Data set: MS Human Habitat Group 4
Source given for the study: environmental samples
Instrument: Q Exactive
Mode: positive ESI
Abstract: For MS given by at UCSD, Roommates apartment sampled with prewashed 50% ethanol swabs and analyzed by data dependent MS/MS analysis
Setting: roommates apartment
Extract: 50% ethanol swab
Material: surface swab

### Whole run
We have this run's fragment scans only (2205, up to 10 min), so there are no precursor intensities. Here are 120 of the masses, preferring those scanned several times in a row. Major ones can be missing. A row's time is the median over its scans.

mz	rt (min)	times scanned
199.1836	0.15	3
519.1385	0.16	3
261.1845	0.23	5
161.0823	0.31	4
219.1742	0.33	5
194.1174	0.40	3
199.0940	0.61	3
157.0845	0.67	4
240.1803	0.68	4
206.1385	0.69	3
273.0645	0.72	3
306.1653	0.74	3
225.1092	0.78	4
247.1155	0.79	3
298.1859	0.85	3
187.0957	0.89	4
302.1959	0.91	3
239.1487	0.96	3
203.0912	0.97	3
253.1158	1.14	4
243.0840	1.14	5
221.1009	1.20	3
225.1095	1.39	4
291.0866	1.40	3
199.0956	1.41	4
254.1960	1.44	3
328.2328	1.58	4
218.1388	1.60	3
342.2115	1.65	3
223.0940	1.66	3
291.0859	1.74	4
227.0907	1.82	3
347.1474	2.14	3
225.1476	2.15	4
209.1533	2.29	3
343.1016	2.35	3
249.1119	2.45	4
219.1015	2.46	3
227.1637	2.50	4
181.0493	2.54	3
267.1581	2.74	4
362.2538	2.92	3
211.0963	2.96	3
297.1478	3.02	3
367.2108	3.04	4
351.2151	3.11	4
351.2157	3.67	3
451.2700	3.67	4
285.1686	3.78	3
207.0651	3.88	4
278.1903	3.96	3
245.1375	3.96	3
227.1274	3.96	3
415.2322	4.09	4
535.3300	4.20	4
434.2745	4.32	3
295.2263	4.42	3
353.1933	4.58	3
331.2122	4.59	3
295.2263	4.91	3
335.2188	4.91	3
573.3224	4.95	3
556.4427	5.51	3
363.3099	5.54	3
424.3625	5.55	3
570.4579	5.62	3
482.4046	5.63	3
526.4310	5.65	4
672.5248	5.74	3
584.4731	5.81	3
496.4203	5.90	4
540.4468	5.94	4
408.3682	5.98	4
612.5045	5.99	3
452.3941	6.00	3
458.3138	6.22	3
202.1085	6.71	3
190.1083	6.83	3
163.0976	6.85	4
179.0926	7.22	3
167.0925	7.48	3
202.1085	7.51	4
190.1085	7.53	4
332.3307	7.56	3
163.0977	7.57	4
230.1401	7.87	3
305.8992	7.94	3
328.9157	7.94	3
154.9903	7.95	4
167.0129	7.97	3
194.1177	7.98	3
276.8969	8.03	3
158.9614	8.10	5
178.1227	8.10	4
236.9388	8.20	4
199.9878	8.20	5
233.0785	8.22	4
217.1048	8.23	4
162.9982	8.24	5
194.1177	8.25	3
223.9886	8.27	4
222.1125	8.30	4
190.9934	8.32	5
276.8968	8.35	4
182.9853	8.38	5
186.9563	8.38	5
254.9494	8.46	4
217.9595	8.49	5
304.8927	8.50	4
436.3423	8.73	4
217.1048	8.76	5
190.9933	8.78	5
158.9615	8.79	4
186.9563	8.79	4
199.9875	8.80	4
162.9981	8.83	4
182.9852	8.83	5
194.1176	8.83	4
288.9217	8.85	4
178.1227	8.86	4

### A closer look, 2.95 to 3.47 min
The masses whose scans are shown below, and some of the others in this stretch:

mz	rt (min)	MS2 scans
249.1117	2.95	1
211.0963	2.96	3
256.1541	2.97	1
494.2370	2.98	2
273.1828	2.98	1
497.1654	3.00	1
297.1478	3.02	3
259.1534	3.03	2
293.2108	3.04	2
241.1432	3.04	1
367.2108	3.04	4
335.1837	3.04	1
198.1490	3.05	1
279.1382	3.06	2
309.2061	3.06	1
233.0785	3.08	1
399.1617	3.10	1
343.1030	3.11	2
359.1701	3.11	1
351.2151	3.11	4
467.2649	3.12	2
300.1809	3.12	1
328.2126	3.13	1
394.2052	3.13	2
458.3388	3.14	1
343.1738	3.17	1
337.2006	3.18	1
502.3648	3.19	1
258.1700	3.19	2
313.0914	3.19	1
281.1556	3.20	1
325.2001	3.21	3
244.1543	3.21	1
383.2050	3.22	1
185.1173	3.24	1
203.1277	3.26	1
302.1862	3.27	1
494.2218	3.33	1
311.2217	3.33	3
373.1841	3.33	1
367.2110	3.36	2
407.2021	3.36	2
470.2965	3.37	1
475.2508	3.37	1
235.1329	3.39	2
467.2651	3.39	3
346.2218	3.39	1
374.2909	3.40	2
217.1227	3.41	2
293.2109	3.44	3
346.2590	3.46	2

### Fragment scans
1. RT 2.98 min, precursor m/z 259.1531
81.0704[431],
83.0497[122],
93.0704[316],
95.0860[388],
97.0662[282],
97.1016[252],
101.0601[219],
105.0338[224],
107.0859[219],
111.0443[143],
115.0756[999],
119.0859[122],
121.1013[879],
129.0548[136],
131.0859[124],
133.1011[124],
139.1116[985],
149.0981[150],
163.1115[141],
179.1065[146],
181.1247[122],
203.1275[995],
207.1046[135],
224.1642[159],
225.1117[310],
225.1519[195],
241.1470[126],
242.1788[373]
Losses from the precursor: C6H10O5 to 97.1016. Candidate ion formulas, none certain: C13H23O5+ 0.52. The first would be C13H22O5 as [M+H]+. Under C13H23O5+: assigned ions: 225.1117 C12H17O4+, 203.1275 C10H19O4+, 179.1065 C11H15O2+, 163.1115 C11H15O+, 139.1116 C9H15O+, 131.0859 C10H11+, 129.0548 C6H9O3+, 121.1013 C9H13+, 119.0859 C9H11+, 115.0756 C6H11O2+, 111.0443 C6H7O2+, 107.0859 C8H11+, 105.0338 C7H5O+, 101.0601 C5H9O2+, 97.1016 C7H13+, 95.0860 C7H11+, 93.0704 C7H9+, 83.0497 C5H7O+, 81.0704 C6H9+. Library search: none. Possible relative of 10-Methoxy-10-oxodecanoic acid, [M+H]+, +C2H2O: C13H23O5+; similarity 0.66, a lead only.

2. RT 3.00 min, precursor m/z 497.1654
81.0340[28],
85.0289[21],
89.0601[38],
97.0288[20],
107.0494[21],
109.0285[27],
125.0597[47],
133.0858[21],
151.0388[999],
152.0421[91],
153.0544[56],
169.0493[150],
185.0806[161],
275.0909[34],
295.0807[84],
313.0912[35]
[M+H]+ of C23H28O12; a weak lead is COc1cc(C(=O)OCC2OC(Oc3cc(OC)c(OC)c(OC)c3)C(O)C(O)C2O)ccc1O or something close to it. Likely class: Tannins.
Annotated peaks: m/z 295.0807 C14H15O7+ | m/z 185.0806 C9H13O4+ | m/z 169.0493 C8H9O4+ | m/z 153.0544 C8H9O3+ | m/z 151.0388 C8H7O3+ | m/z 125.0597 C7H9O2+

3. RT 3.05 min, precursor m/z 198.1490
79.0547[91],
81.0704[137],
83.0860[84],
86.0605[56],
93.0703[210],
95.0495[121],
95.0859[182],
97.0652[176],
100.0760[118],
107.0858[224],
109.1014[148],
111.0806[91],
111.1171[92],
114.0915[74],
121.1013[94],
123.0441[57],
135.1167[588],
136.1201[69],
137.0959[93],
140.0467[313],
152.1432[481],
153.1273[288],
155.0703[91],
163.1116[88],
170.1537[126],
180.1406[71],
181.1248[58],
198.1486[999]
Ion formula C11H20NO2+; adduct and structure open.
Annotated peaks: m/z 198.1486 C11H20NO2+ (precursor) | m/z 170.1537 C10H20NO+ (CO lost) | m/z 163.1116 C11H15O+ (H2O + NH3 lost) | m/z 153.1273 C10H17O+ (CH3NO lost) | m/z 152.1432 C10H18N+ (CH2O2 lost) | m/z 137.0959 C9H13O+ (C2H7NO lost) | m/z 135.1167 C10H15+ (CH5NO2 lost) | m/z 121.1013 C9H13+ (C2H7NO2 lost) | m/z 114.0915 C6H12NO+ (C5H8O lost) | m/z 111.1171 C8H15+ (C3H5NO2 lost) | m/z 111.0806 C7H11O+ (C4H9NO lost) | m/z 109.1014 C8H13+ (C3H7NO2 lost) | m/z 107.0858 C8H11+ (C3H9NO2 lost) | m/z 100.0760 C5H10NO+ (C6H10O lost) | m/z 97.0652 C6H9O+ (C5H11NO lost) | m/z 95.0859 C7H11+ (C4H9NO2 lost) | m/z 95.0495 C6H7O+ (C5H13NO lost) | m/z 93.0703 C7H9+ (C4H11NO2 lost) | m/z 86.0605 C4H8NO+ (C7H12O lost) | m/z 83.0860 C6H11+ (C5H9NO2 lost) | m/z 81.0704 C6H9+ (C5H11NO2 lost) | m/z 79.0547 C6H7+ (C5H13NO2 lost)
Possible structures for C11H19NO2 [M+H]+ (probability): azacyclododecane-2,12-dione, O=C1CCCCCCCCCC(=O)N1: 0.11 | none of these: 0.89

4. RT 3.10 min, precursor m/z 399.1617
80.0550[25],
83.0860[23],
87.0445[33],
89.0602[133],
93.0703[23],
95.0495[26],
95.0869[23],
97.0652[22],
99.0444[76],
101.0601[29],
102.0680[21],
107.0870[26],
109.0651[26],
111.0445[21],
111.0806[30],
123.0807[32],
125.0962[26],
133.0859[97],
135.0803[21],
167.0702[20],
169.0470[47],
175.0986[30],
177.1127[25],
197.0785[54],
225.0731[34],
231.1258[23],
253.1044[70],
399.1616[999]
Ion C17H28NaO9+, likely [M+Na]+ of C17H28O9; structure open. This ion alone may not settle the call.
Annotated peaks: m/z 399.1616 C17H28NaO9+ (precursor) | m/z 253.1044 C11H18NaO5+ (C6H10O4 lost) | m/z 225.0731 C9H14NaO5+ (C8H14O4 lost) | m/z 197.0785 C8H14NaO4+ | m/z 177.1127 C8H17O4+ | m/z 169.0470 C6H10NaO4+ | m/z 167.0702 C9H11O3+ | m/z 135.0803 C9H11O+ | m/z 123.0807 C8H11O+ | m/z 111.0806 C7H11O+ | m/z 111.0445 C6H7O2+ | m/z 109.0651 C7H9O+ | m/z 101.0601 C5H9O2+ | m/z 99.0444 C5H7O2+ | m/z 97.0652 C6H9O+ | m/z 95.0495 C6H7O+ | m/z 93.0703 C7H9+ | m/z 89.0602 C4H9O2+ | m/z 87.0445 C4H7O2+ | m/z 83.0860 C6H11+

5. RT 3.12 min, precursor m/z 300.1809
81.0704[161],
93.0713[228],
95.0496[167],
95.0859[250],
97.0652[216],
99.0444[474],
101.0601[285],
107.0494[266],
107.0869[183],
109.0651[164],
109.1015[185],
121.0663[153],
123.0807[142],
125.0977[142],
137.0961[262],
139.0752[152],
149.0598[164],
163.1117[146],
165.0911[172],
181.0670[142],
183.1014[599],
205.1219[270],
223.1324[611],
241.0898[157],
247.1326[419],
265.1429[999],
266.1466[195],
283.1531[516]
Ion C15H26NO5+, likely [M+NH4]+ of C15H22O5; structure open.
Annotated peaks: m/z 283.1531 C15H23O5+ (NH3 lost) | m/z 265.1429 C15H21O4+ (H2O + NH3 lost) | m/z 247.1326 C15H19O3+ (2 H2O + NH3 lost) | m/z 223.1324 C13H19O3+ (C2H7NO2 lost) | m/z 205.1219 C13H17O2+ | m/z 183.1014 C10H15O3+ (C5H11NO2 lost) | m/z 165.0911 C10H13O2+ (C5H13NO3 lost) | m/z 163.1117 C11H15O+ (C4H11NO4 lost) | m/z 149.0598 C9H9O2+ | m/z 139.0752 C8H11O2+ (C7H15NO3 lost) | m/z 137.0961 C9H13O+ (C6H13NO4 lost) | m/z 123.0807 C8H11O+ (C7H15NO4 lost) | m/z 109.1015 C8H13+ (C7H13NO5 lost) | m/z 109.0651 C7H9O+ (C8H17NO4 lost) | m/z 107.0494 C7H7O+ (C8H19NO4 lost) | m/z 101.0601 C5H9O2+ (C10H17NO3 lost) | m/z 99.0444 C5H7O2+ | m/z 97.0652 C6H9O+ | m/z 95.0859 C7H11+ | m/z 95.0496 C6H7O+ | m/z 81.0704 C6H9+

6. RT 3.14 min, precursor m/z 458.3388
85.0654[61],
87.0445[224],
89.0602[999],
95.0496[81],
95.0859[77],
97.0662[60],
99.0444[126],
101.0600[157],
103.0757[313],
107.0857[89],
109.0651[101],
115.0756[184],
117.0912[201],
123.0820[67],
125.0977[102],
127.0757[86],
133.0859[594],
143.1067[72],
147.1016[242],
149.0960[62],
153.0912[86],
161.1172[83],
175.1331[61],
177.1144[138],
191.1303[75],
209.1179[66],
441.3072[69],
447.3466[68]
Fragments with one fitting formula: 127.0757 C7H11O2+, 117.0912 C6H13O2+, 115.0756 C6H11O2+, 109.0651 C7H9O+, 107.0857 C8H11+, 103.0757 C5H11O2+, 101.0600 C5H9O2+, 99.0444 C5H7O2+, 95.0859 C7H11+, 95.0496 C6H7O+, 89.0602 C4H9O2+, 87.0445 C4H7O2+, 85.0654 C5H9O+. Commonly read as 89.0602 (polyethylene glycol unit), though other structures fit. No confident formula. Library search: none.

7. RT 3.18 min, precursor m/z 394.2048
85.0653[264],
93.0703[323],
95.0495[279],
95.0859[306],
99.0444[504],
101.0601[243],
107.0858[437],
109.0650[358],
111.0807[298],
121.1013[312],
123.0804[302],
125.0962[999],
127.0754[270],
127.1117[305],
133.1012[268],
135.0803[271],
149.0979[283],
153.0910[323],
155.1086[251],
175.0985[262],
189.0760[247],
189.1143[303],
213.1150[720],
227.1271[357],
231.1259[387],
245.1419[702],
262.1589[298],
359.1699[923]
Comes out with scan 4, and the two masses fit one molecule, C17H28O9, as [M+Na]+ there and [M+NH4]+ here. The ion is then C17H32NO9+.
Annotated peaks: m/z 359.1699 C17H27O8+ (H2O + NH3 lost) | m/z 245.1419 C15H19NO2+• | m/z 231.1259 C14H17NO2+• | m/z 227.1271 C12H19O4+ (C5H13NO5 lost) | m/z 213.1150 C14H15NO+• | m/z 189.1143 C12H15NO+• | m/z 189.0760 C8H13O5+ | m/z 175.0985 C11H13NO+• | m/z 153.0910 C9H13O2+ | m/z 135.0803 C9H11O+ | m/z 127.1117 C8H15O+ | m/z 127.0754 C7H11O2+ | m/z 123.0804 C8H11O+ | m/z 121.1013 C9H13+ | m/z 111.0807 C7H11O+ | m/z 109.0650 C7H9O+ | m/z 107.0858 C8H11+ | m/z 101.0601 C5H9O2+ | m/z 99.0444 C5H7O2+ | m/z 95.0859 C7H11+ | m/z 95.0495 C6H7O+ | m/z 93.0703 C7H9+ | m/z 85.0653 C5H9O+

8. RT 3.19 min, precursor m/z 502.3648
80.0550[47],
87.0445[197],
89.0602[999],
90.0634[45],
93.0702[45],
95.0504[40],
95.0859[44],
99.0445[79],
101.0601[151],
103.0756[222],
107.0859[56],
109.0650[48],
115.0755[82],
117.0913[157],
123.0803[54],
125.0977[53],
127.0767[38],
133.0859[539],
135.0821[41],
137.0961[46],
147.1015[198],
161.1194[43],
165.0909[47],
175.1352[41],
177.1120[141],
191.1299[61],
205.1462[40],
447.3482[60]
Fragments with one fitting formula: 117.0913 C6H13O2+, 115.0755 C6H11O2+, 107.0859 C8H11+, 103.0756 C5H11O2+, 101.0601 C5H9O2+, 99.0445 C5H7O2+, 89.0602 C4H9O2+, 87.0445 C4H7O2+. Commonly read as 89.0602 (polyethylene glycol unit), though other structures fit. No confident formula. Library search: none.

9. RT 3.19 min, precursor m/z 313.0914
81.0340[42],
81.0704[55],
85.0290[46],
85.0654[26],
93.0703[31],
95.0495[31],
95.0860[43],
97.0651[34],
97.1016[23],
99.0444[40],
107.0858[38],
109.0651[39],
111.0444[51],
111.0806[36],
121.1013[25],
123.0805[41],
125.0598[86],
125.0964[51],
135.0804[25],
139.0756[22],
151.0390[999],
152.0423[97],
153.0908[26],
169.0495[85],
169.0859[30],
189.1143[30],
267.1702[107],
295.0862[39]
Ion formula C14H17O8+; adduct and structure open.
Annotated peaks: m/z 169.0495 C8H9O4+ (C6H8O4 lost) | m/z 151.0390 C8H7O3+ (C6H10O5 lost) | m/z 125.0598 C7H9O2+ (C7H8O6 lost) | m/z 123.0805 C8H11O+ (C6H6O7 lost) | m/z 111.0444 C6H7O2+ | m/z 99.0444 C5H7O2+ | m/z 95.0860 C7H11+ | m/z 85.0290 C4H5O2+ | m/z 81.0704 C6H9+ | m/z 81.0340 C5H5O+

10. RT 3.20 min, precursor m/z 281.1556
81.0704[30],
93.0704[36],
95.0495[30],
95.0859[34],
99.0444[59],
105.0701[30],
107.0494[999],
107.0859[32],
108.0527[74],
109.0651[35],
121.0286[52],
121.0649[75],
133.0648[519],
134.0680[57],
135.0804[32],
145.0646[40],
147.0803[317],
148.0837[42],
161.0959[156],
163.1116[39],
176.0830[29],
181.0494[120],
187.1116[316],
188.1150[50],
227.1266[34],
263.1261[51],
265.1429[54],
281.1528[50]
Fragments with one fitting formula: 121.0649 C8H9O+, 107.0494 C7H7O+, 99.0444 C5H7O2+. Candidate ion formulas, none certain: C16H25O2S+ 0.27. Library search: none.

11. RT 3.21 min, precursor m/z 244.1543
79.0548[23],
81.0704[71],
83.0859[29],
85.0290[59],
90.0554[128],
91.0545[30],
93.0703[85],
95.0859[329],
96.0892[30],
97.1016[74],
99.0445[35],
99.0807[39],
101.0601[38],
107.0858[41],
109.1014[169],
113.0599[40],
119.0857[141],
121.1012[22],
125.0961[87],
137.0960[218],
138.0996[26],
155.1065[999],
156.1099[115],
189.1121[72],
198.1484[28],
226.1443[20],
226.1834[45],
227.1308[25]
Ion formula C12H22NO4+; adduct and structure open.
Annotated peaks: m/z 189.1121 C9H17O4+ (C3H5N lost) | m/z 155.1065 C9H15O2+ (C3H7NO2 lost) | m/z 137.0960 C9H13O+ (C3H9NO3 lost) | m/z 119.0857 C9H11+ | m/z 109.1014 C8H13+ (C4H9NO4 lost) | m/z 107.0858 C8H11+ (C4H11NO4 lost) | m/z 97.1016 C7H13+ (C5H9NO4 lost) | m/z 95.0859 C7H11+ (C5H11NO4 lost) | m/z 93.0703 C7H9+ (C5H13NO4 lost) | m/z 90.0554 C3H8NO2+ (C9H14O2 lost) | m/z 85.0290 C4H5O2+ (C8H17NO2 lost) | m/z 81.0704 C6H9+ (C6H13NO4 lost)

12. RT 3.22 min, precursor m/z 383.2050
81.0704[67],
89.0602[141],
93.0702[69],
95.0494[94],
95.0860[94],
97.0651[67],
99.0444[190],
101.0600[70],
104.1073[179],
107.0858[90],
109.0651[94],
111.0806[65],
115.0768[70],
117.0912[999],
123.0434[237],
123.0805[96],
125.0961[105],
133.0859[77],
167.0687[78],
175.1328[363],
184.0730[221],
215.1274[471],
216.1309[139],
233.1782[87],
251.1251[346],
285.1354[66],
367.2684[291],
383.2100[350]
Ion formula probably C18H32NaO7+. The call may need more than this one scan.
Annotated peaks: m/z 251.1251 C12H20NaO4+ (C6H12O3 lost) | m/z 215.1274 C11H19O4+ (C7H13NaO3 lost) | m/z 175.1328 C9H19O3+ | m/z 167.0687 C7H12NaO3+ | m/z 123.0805 C8H11O+ | m/z 123.0434 C7H7O2+ | m/z 117.0912 C6H13O2+ | m/z 111.0806 C7H11O+ | m/z 109.0651 C7H9O+ | m/z 107.0858 C8H11+ | m/z 101.0600 C5H9O2+ | m/z 99.0444 C5H7O2+ | m/z 97.0651 C6H9O+ | m/z 95.0860 C7H11+ | m/z 95.0494 C6H7O+ | m/z 93.0702 C7H9+ | m/z 89.0602 C4H9O2+ | m/z 81.0704 C6H9+
Possible structures for C18H32O7 [M+Na]+ (probability): Tributyl citrate, CCCCOC(=O)CC(O)(CC(=O)OCCCC)C(=O)OCCCC: 0.36 | none of these: 0.64

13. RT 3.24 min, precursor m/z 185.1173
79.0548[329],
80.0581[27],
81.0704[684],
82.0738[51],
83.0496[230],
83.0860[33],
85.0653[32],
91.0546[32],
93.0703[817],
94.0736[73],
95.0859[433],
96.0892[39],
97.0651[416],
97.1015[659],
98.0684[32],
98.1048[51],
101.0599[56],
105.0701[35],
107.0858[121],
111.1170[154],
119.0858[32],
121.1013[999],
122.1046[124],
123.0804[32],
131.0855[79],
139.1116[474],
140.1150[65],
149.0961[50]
Ion C10H17O3+, likely [M+H]+ of C10H16O3; structure open.
Annotated peaks: m/z 149.0961 C10H13O+ (2 H2O lost) | m/z 139.1116 C9H15O+ (CH2O2 lost) | m/z 131.0855 C10H11+ (3 H2O lost) | m/z 121.1013 C9H13+ (CH2O2 + H2O lost) | m/z 111.1170 C8H15+ (C2H2O3 lost) | m/z 107.0858 C8H11+ (C2H6O3 lost) | m/z 101.0599 C5H9O2+ (C5H8O lost) | m/z 97.1015 C7H13+ (C3H4O3 lost) | m/z 97.0651 C6H9O+ (C4H8O2 lost) | m/z 95.0859 C7H11+ (C3H6O3 lost) | m/z 93.0703 C7H9+ (C3H8O3 lost) | m/z 83.0496 C5H7O+ (C5H10O2 lost) | m/z 81.0704 C6H9+ (C4H8O3 lost) | m/z 79.0548 C6H7+ (C4H10O3 lost)

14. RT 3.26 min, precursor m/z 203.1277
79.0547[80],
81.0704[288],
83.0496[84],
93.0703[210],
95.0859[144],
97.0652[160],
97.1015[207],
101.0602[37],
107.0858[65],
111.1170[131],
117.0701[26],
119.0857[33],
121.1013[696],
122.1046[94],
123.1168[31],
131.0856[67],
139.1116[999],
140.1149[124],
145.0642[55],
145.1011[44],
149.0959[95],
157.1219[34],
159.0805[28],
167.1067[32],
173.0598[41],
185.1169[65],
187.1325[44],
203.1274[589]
Ion C10H19O4+, likely [M+H]+ of C10H18O4; structure open.
Annotated peaks: m/z 203.1274 C10H19O4+ (precursor) | m/z 185.1169 C10H17O3+ (H2O lost) | m/z 149.0959 C10H13O+ (3 H2O lost) | m/z 139.1116 C9H15O+ (CH2O2 + H2O lost) | m/z 131.0856 C10H11+ | m/z 121.1013 C9H13+ | m/z 111.1170 C8H15+ (C2H4O4 lost) | m/z 107.0858 C8H11+ | m/z 97.1015 C7H13+ (C3H6O4 lost) | m/z 97.0652 C6H9O+ (C4H10O3 lost) | m/z 95.0859 C7H11+ (C3H8O4 lost) | m/z 93.0703 C7H9+ | m/z 83.0496 C5H7O+ (C5H12O3 lost) | m/z 81.0704 C6H9+ (C4H10O4 lost) | m/z 79.0547 C6H7+
Possible structures for C10H18O4 [M+H]+ (probability): Sebacic acid, O=C(O)CCCCCCCCC(=O)O: 0.39 | none of these: 0.61

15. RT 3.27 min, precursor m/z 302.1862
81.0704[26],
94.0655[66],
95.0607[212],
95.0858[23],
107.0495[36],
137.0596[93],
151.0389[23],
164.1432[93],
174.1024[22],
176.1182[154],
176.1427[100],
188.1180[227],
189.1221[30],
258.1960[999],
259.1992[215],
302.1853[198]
Best formula C17H23N3O2 as [M+H]+; not identified further.
Annotated peaks: m/z 302.1853 C17H24N3O2+ (precursor) | m/z 258.1960 C16H24N3+ (CO2 lost) | m/z 188.1180 C11H14N3+ (C6H10O2 lost) | m/z 176.1182 C10H14N3+ (C7H10O2 lost) | m/z 164.1432 C11H18N+ (C6H6N2O2 lost) | m/z 137.0596 C8H9O2+ (C9H15N3 lost) | m/z 95.0607 C5H7N2+ | m/z 94.0655 C6H8N+

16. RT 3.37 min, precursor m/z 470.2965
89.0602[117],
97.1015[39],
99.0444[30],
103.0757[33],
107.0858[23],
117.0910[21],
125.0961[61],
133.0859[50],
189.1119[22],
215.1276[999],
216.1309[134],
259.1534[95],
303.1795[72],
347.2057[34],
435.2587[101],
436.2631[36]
Ion C21H44NO10+, likely [M+NH4]+ of C21H40O10; structure open.
Annotated peaks: m/z 435.2587 C21H39O9+ (H2O + NH3 lost) | m/z 215.1276 C11H19O4+ | m/z 89.0602 C4H9O2+
Possible structures for C21H40O10 [M+NH4]+ (probability): O=C(O)CCCCCCCC(=O)OCCOCCOCCOCCOCCOCCO (in silico): 0.19 | none of these: 0.81

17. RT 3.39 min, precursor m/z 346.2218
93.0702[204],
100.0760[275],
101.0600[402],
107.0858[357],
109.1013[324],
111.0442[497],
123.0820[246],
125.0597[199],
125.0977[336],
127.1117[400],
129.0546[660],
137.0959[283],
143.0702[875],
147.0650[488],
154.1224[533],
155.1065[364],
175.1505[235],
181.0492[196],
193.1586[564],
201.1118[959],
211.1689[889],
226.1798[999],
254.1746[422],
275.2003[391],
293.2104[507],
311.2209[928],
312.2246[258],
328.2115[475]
Ion formula C17H32NO6+; adduct and structure open.
Annotated peaks: m/z 328.2115 C17H30NO5+ (H2O lost) | m/z 254.1746 C14H24NO3+ (C3H8O3 lost) | m/z 226.1798 C13H24NO2+ (C4H8O4 lost) | m/z 211.1689 C13H23O2+ (C4H9NO4 lost) | m/z 201.1118 C10H17O4+ (C7H15NO2 lost) | m/z 193.1586 C13H21O+ (C4H11NO5 lost) | m/z 181.0492 C9H9O4+ | m/z 155.1065 C9H15O2+ (C8H17NO4 lost) | m/z 154.1224 C9H16NO+ (C8H16O5 lost) | m/z 147.0650 C6H11O4+ (C11H21NO2 lost) | m/z 143.0702 C7H11O3+ | m/z 137.0959 C9H13O+ | m/z 129.0546 C6H9O3+ | m/z 127.1117 C8H15O+ | m/z 125.0597 C7H9O2+ | m/z 111.0442 C6H7O2+ | m/z 109.1013 C8H13+ | m/z 107.0858 C8H11+ | m/z 101.0600 C5H9O2+ | m/z 100.0760 C5H10NO+ | m/z 93.0702 C7H9+

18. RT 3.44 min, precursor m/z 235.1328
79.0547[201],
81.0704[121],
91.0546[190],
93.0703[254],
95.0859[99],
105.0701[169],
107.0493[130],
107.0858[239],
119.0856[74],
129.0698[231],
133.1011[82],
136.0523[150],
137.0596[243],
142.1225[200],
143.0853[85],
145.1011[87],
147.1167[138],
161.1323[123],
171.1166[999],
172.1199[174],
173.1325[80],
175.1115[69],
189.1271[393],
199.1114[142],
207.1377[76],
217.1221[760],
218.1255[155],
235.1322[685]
Ion formula C14H19O3+; adduct and structure open.
Annotated peaks: m/z 235.1322 C14H19O3+ (precursor) | m/z 217.1221 C14H17O2+ (H2O lost) | m/z 207.1377 C13H19O2+ (CO lost) | m/z 199.1114 C14H15O+ (2 H2O lost) | m/z 189.1271 C13H17O+ (CH2O2 lost) | m/z 175.1115 C12H15O+ (C2H4O2 lost) | m/z 173.1325 C13H17+ (CH2O3 lost) | m/z 171.1166 C13H15+ (CH2O2 + H2O lost) | m/z 161.1323 C12H17+ (C2H2O3 lost) | m/z 147.1167 C11H15+ (C3H4O3 lost) | m/z 145.1011 C11H13+ (C3H6O3 lost) | m/z 143.0853 C11H11+ (C3H8O3 lost) | m/z 137.0596 C8H9O2+ (C6H10O lost) | m/z 136.0523 C8H8O2+• | m/z 129.0698 C10H9+ (C4H10O3 lost) | m/z 119.0856 C9H11+ (C5H8O3 lost) | m/z 107.0858 C8H11+ (C6H8O3 lost) | m/z 107.0493 C7H7O+ (C7H12O2 lost) | m/z 105.0701 C8H9+ (C6H10O3 lost) | m/z 95.0859 C7H11+ (C7H8O3 lost) | m/z 93.0703 C7H9+ (C7H10O3 lost) | m/z 91.0546 C7H7+ (C7H12O3 lost) | m/z 81.0704 C6H9+ (C8H10O3 lost) | m/z 79.0547 C6H7+ (C8H12O3 lost)

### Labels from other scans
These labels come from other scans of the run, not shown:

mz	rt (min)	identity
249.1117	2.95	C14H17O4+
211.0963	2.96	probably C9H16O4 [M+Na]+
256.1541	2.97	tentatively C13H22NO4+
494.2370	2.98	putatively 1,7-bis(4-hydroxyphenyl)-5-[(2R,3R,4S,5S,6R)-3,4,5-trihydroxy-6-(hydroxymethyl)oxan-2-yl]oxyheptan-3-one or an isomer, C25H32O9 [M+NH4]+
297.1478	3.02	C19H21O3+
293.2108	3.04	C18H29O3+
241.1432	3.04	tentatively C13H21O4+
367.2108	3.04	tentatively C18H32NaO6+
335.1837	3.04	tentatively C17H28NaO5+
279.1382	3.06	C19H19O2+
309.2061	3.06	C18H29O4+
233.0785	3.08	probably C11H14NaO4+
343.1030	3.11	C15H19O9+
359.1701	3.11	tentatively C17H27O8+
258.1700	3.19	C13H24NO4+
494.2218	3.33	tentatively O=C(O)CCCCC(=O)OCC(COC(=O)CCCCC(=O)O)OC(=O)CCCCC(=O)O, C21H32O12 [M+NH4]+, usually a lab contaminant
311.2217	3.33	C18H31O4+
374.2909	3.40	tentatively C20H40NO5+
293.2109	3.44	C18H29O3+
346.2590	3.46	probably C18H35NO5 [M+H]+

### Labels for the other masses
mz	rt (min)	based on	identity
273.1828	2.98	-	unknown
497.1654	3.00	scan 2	tentatively COc1cc(C(=O)OCC2OC(Oc3cc(OC)c(OC)c(OC)c3)C(O)C(O)C2O)ccc1O or an isomer, C23H28O12 [M+H]+
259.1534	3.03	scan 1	unknown
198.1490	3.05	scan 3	C11H20NO2+
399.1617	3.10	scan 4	probably C17H28O9 [M+Na]+
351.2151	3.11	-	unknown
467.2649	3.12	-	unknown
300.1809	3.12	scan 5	probably C15H22O5 [M+NH4]+
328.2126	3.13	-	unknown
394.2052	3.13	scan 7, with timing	probably [M+NH4]+ of the molecule that gives 399.1617 (C17H28O9)
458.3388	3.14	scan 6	unknown
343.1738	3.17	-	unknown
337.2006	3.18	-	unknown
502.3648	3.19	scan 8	unknown
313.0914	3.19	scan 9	C14H17O8+
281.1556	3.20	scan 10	unknown
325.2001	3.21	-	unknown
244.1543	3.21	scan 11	C12H22NO4+
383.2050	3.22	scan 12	tentatively C18H32NaO7+
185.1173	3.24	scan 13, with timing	probably [M+H-H2O]+ of the molecule that gives 203.1277 (C10H18O4)
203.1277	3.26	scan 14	probably C10H18O4 [M+H]+
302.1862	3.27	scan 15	probably C17H23N3O2 [M+H]+
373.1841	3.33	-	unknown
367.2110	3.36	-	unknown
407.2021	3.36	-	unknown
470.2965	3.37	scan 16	probably C21H40O10 [M+NH4]+, in a PEG-type series, so probably a contaminant
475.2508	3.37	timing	probably [M+Na]+ of the molecule that gives 470.2965 (C21H40O10), in a PEG-type series, so probably a contaminant
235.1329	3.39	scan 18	C14H19O3+
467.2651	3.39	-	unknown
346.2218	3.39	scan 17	C17H32NO6+
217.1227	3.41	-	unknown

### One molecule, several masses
- At 3.10 min, 2 masses probably come from one molecule, C17H28O9: 399.1617 [M+Na]+ and 394.2052 [M+NH4]+.
- At 3.26 min, 2 masses probably come from one molecule, C10H18O4: 203.1277 [M+H]+ and 185.1173 [M+H-H2O]+.
- At 3.37 min, 2 masses probably come from one molecule, C21H40O10, in a PEG-type series, so probably a contaminant: 470.2965 [M+NH4]+ and 475.2508 [M+Na]+.